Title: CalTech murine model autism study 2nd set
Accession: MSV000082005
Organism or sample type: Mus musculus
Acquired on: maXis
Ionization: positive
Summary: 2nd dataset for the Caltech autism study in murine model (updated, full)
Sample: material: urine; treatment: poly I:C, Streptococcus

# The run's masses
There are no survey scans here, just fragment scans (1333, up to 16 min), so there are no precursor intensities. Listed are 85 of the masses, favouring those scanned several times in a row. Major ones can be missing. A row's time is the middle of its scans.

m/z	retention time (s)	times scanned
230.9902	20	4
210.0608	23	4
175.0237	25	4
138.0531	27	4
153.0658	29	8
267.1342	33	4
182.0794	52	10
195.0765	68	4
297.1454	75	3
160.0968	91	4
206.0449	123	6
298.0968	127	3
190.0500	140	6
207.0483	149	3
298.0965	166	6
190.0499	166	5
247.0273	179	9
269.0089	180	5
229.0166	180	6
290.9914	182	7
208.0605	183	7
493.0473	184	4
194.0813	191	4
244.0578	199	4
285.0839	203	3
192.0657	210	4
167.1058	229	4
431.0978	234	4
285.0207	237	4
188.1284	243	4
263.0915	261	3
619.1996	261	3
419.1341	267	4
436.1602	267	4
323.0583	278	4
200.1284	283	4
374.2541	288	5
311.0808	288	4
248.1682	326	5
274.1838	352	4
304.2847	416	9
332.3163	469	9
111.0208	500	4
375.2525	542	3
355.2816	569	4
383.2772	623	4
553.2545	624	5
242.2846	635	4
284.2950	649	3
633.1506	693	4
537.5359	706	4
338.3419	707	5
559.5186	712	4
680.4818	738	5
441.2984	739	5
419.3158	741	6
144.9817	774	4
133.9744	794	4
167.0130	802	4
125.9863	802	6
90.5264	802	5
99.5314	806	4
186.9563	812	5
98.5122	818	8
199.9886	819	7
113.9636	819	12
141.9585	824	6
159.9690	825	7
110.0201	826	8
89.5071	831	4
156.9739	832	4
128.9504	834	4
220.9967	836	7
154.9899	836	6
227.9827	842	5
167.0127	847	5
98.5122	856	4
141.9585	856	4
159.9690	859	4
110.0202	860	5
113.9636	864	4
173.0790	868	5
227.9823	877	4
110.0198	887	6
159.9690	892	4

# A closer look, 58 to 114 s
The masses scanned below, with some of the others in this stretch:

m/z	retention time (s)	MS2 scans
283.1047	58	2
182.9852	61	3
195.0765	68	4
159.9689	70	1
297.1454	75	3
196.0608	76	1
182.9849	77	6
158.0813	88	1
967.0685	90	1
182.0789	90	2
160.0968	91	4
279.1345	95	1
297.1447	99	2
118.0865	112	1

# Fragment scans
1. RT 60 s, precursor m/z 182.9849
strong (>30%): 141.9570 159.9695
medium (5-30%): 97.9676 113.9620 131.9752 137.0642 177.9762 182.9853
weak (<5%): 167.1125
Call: Reads as inorganic or metal-containing ion.

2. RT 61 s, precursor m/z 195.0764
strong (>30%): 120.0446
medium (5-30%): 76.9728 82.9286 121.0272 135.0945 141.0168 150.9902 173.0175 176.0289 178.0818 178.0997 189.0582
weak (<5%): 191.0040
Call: Tentatively 4-Aminohippuric acid, Nc1ccc(C(=O)NCC(=O)O)cc1 or a related isomer (C9H10N2O3, [M+H]+).
Possible structures for C9H10N2O3 [M+H]+ (probability):
  4-Aminohippuric acid, Nc1ccc(C(=O)NCC(=O)O)cc1 0.44
  4-pyridylacetylglycine, O=C(O)CNC(=O)Cc1ccncc1 0.05
  none of these 0.51
Assigned peaks:
  120.0446: C7H6NO+ loss of C2H5NO2

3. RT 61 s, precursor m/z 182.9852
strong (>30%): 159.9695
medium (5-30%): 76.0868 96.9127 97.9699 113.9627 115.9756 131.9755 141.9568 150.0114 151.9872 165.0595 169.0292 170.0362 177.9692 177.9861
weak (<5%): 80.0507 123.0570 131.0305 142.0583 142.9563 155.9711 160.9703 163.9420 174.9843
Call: Reads as inorganic or metal-containing ion.

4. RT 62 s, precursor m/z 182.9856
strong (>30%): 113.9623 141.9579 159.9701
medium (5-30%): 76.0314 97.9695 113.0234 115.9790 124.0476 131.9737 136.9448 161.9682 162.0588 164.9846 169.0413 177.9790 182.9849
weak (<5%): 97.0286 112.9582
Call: Reads as inorganic or metal-containing ion.

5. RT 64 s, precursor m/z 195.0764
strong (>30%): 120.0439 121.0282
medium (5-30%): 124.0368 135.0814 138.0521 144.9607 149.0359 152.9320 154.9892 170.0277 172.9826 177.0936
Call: Tentatively 4-Aminohippuric acid, Nc1ccc(C(=O)NCC(=O)O)cc1 or a related isomer (C9H10N2O3, [M+H]+). This scan alone may not settle the call.
Possible structures for C9H10N2O3 [M+H]+ (probability):
  4-Aminohippuric acid, Nc1ccc(C(=O)NCC(=O)O)cc1 0.36
  4-pyridylacetylglycine, O=C(O)CNC(=O)Cc1ccncc1 0.04
  none of these 0.60
Assigned peaks:
  120.0439: C7H6NO+ loss of C2H5NO2
  121.0282: C7H5O2+ loss of C2H6N2O
  149.0359: C7H5N2O2+ loss of C2H6O

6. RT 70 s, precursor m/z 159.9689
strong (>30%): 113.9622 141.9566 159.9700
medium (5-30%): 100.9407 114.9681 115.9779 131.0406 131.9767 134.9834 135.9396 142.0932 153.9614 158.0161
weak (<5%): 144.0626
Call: Ion formula probably C4H2NO4S+. This scan alone may not settle the call.

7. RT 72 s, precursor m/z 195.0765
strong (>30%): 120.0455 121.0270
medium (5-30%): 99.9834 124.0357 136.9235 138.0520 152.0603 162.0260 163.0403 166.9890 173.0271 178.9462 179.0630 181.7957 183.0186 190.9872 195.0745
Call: Ion formula probably C9H11N2O3+. This scan alone may not settle the call.

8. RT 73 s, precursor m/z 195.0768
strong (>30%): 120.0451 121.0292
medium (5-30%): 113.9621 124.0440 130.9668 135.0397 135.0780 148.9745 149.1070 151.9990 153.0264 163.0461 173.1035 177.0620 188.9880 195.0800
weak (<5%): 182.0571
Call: Tentatively 4-Aminohippuric acid, Nc1ccc(C(=O)NCC(=O)O)cc1 or a related isomer (C9H10N2O3, [M+H]+). This scan alone may not settle the call.
Possible structures for C9H10N2O3 [M+H]+ (probability):
  4-Aminohippuric acid, Nc1ccc(C(=O)NCC(=O)O)cc1 0.36
  4-pyridylacetylglycine, O=C(O)CNC(=O)Cc1ccncc1 0.04
  none of these 0.60
Assigned peaks:
  120.0451: C7H6NO+ loss of C2H5NO2
  121.0292: C7H5O2+ loss of C2H6N2O

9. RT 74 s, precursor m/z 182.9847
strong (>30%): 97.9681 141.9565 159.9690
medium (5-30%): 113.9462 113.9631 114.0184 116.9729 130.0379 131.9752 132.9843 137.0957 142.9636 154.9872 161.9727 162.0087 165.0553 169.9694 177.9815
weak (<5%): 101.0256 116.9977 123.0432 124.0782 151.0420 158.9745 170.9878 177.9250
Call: Reads as inorganic or metal-containing ion.

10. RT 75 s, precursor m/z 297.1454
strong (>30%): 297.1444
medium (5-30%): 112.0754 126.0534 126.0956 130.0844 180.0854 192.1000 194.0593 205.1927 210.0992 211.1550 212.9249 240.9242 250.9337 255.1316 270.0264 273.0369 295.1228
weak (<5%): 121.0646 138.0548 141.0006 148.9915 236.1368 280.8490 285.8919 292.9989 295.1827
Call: Ion formula probably C14H21N2O5+. This spectrum alone may not be enough to confirm it.

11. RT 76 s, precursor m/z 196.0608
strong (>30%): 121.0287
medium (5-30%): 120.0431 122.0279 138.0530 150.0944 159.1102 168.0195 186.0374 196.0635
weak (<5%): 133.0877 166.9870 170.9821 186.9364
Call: Candidate ion formulas, none certain: C9H10NO4+, score 0.78. If right, neutral C9H9NO4, [M+H]+. Mass differences fit C2H5NO2 to 121.0287.

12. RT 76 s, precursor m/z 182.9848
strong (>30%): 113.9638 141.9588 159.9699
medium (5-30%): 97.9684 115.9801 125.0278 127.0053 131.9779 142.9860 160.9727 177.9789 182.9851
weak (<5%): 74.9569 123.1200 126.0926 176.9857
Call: Reads as inorganic or metal-containing ion.

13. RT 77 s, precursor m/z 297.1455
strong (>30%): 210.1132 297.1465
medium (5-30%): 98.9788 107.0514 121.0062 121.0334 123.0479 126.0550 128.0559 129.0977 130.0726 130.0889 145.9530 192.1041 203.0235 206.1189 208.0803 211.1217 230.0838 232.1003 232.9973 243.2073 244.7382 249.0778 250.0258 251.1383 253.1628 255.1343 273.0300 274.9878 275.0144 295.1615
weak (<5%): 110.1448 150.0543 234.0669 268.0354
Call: Ion formula probably C14H21N2O5+.

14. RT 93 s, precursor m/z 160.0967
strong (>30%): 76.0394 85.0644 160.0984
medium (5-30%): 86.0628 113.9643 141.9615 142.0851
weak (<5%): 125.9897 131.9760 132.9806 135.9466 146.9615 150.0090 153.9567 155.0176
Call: Ion C7H14NO3+, likely [M+H]+ of C7H13NO3; structure open. This scan alone may not settle the call.
Possible structures for C7H13NO3 [M+H]+ (probability):
  Gly-C5:0, CCCCC(=O)NCC(=O)O 0.06
  Isovalerylglycine, CC(C)CC(=O)NCC(=O)O 0.06
  none of these 0.88
Assigned peaks:
  76.0394: C2H6NO2+ loss of C5H8O
  85.0644: C5H9O+ loss of C2H5NO2
  160.0984: precursor

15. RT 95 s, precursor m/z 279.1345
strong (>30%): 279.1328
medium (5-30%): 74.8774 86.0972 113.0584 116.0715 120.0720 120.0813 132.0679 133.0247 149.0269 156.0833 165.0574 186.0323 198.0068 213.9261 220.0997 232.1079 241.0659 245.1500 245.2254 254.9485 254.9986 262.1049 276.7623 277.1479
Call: Ion formula probably C14H19N2O4+. This scan alone may not settle the call.

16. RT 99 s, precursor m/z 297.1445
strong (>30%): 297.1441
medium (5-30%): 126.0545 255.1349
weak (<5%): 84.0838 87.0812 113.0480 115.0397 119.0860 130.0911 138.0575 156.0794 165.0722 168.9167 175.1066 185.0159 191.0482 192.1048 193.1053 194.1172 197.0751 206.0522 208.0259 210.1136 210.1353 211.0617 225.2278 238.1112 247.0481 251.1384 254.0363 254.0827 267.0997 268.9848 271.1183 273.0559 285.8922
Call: Ion formula probably C14H21N2O5+.
Possible structures for C14H20N2O5 [M+H]+ (probability):
  CC(=O)NC(CCCCn1cc(O)c(=O)cc1C)C(=O)O (in silico) 0.11
  none of these 0.89
Assigned peaks:
  87.0812: C5H11O+
  115.0397: C5H7O3+
  119.0860: C9H11+
  126.0545: C6H8NO2+
  194.1172: C11H16NO2+
  210.1136: C11H16NO3+ loss of C3H5NO2
  211.0617: C10H11O5+ loss of C4H10N2
  251.1384: C13H19N2O3+ loss of CH2O2
  255.1349: C12H19N2O4+ loss of C2H2O
  267.0997: C12H15N2O5+ loss of C2H6
  297.1441: precursor

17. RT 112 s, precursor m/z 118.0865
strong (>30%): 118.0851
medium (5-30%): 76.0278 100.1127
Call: Ion formula probably C5H12NO2+. This scan alone may not settle the call.

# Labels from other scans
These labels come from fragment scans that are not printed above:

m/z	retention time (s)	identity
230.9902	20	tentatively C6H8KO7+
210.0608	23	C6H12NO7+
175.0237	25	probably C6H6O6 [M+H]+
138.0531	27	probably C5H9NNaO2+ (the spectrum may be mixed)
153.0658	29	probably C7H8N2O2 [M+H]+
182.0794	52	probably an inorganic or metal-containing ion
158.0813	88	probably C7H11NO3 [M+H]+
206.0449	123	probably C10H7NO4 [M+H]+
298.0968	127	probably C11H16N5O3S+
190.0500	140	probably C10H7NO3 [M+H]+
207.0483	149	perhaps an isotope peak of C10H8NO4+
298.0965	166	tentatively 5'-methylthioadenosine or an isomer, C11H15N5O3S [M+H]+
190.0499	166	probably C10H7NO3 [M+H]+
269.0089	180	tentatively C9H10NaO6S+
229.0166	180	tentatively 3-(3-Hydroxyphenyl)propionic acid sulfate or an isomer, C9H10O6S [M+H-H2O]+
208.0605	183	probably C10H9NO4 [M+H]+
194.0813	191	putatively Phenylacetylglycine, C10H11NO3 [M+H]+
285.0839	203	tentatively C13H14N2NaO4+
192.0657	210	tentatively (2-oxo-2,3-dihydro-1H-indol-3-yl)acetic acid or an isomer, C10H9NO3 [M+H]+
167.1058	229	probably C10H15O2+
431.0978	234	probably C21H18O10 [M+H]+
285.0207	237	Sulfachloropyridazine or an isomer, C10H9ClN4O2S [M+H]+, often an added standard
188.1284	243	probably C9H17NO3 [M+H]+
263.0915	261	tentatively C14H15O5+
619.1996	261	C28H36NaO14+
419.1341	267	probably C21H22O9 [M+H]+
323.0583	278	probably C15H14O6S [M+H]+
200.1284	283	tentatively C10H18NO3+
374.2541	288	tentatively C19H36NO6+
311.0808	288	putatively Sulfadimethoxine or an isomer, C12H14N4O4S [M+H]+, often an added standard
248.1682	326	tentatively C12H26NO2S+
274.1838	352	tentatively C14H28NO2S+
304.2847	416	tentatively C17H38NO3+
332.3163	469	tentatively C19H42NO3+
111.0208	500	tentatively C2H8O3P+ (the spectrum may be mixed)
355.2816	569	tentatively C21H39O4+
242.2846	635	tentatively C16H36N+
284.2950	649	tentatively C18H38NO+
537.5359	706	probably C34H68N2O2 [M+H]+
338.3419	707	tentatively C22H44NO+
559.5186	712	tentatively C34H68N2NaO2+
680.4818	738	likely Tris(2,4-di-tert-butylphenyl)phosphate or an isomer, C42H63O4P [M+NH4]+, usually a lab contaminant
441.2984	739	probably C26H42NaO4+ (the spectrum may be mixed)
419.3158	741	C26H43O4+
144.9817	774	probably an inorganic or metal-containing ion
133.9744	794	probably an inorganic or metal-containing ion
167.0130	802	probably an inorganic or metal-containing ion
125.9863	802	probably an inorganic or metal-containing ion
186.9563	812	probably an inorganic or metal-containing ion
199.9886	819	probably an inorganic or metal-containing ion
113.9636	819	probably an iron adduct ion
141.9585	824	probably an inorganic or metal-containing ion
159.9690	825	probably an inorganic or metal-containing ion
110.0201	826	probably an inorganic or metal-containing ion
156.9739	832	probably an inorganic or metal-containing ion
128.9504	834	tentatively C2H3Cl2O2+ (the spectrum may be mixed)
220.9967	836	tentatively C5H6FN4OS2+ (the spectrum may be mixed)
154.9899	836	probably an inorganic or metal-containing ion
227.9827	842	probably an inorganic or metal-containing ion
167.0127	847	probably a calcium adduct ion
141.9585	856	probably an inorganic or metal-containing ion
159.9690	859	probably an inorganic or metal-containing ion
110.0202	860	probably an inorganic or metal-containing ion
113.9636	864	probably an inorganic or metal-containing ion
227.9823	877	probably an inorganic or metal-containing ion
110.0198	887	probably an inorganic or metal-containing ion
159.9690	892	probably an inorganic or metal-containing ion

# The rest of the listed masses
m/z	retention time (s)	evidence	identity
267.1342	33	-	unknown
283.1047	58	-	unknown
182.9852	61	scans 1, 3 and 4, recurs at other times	probably an inorganic or metal-containing ion (perhaps background, or a peak's tail)
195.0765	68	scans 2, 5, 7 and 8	tentatively 4-Aminohippuric acid or an isomer, C9H10N2O3 [M+H]+
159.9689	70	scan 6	tentatively C4H2NO4S+
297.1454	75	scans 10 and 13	tentatively C14H21N2O5+
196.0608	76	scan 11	unknown
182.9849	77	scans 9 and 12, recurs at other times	probably an inorganic or metal-containing ion (perhaps background, or a peak's tail)
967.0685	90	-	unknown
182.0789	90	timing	probably [M+Na]+ of the molecule that gives 160.0968 (C7H13NO3)
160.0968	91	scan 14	probably C7H13NO3 [M+H]+
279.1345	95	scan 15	tentatively C14H19N2O4+
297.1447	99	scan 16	tentatively C14H21N2O5+
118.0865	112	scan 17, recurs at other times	tentatively C5H12NO2+ (perhaps background, or a peak's tail)
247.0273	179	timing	probably [M+H]+ of the molecule that gives 229.0166 (tentatively 3-(3-Hydroxyphenyl)propionic acid sulfate or an isomer)
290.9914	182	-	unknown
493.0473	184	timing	probably [2M+H]+ of the molecule that gives 229.0166 (tentatively 3-(3-Hydroxyphenyl)propionic acid sulfate or an isomer)
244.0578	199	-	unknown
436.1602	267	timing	probably [M+NH4]+ of the molecule that gives 419.1341 (C21H22O9)
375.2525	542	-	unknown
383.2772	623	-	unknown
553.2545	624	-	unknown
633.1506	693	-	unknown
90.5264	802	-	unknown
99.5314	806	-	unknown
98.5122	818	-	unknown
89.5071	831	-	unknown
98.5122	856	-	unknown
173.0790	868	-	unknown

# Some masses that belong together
- At 91 s, 2 masses probably come from one molecule, C7H13NO3: 160.0968 [M+H]+ and 182.0789 [M+Na]+.
- At 180 s, 3 masses probably come from one molecule, tentatively 3-(3-Hydroxyphenyl)propionic acid sulfate or an isomer (C9H10O6S): 229.0166 [M+H-H2O]+, 247.0273 [M+H]+ and 493.0473 [2M+H]+.
- At 267 s, 2 masses probably come from one molecule, C21H22O9: 419.1341 [M+H]+ and 436.1602 [M+NH4]+.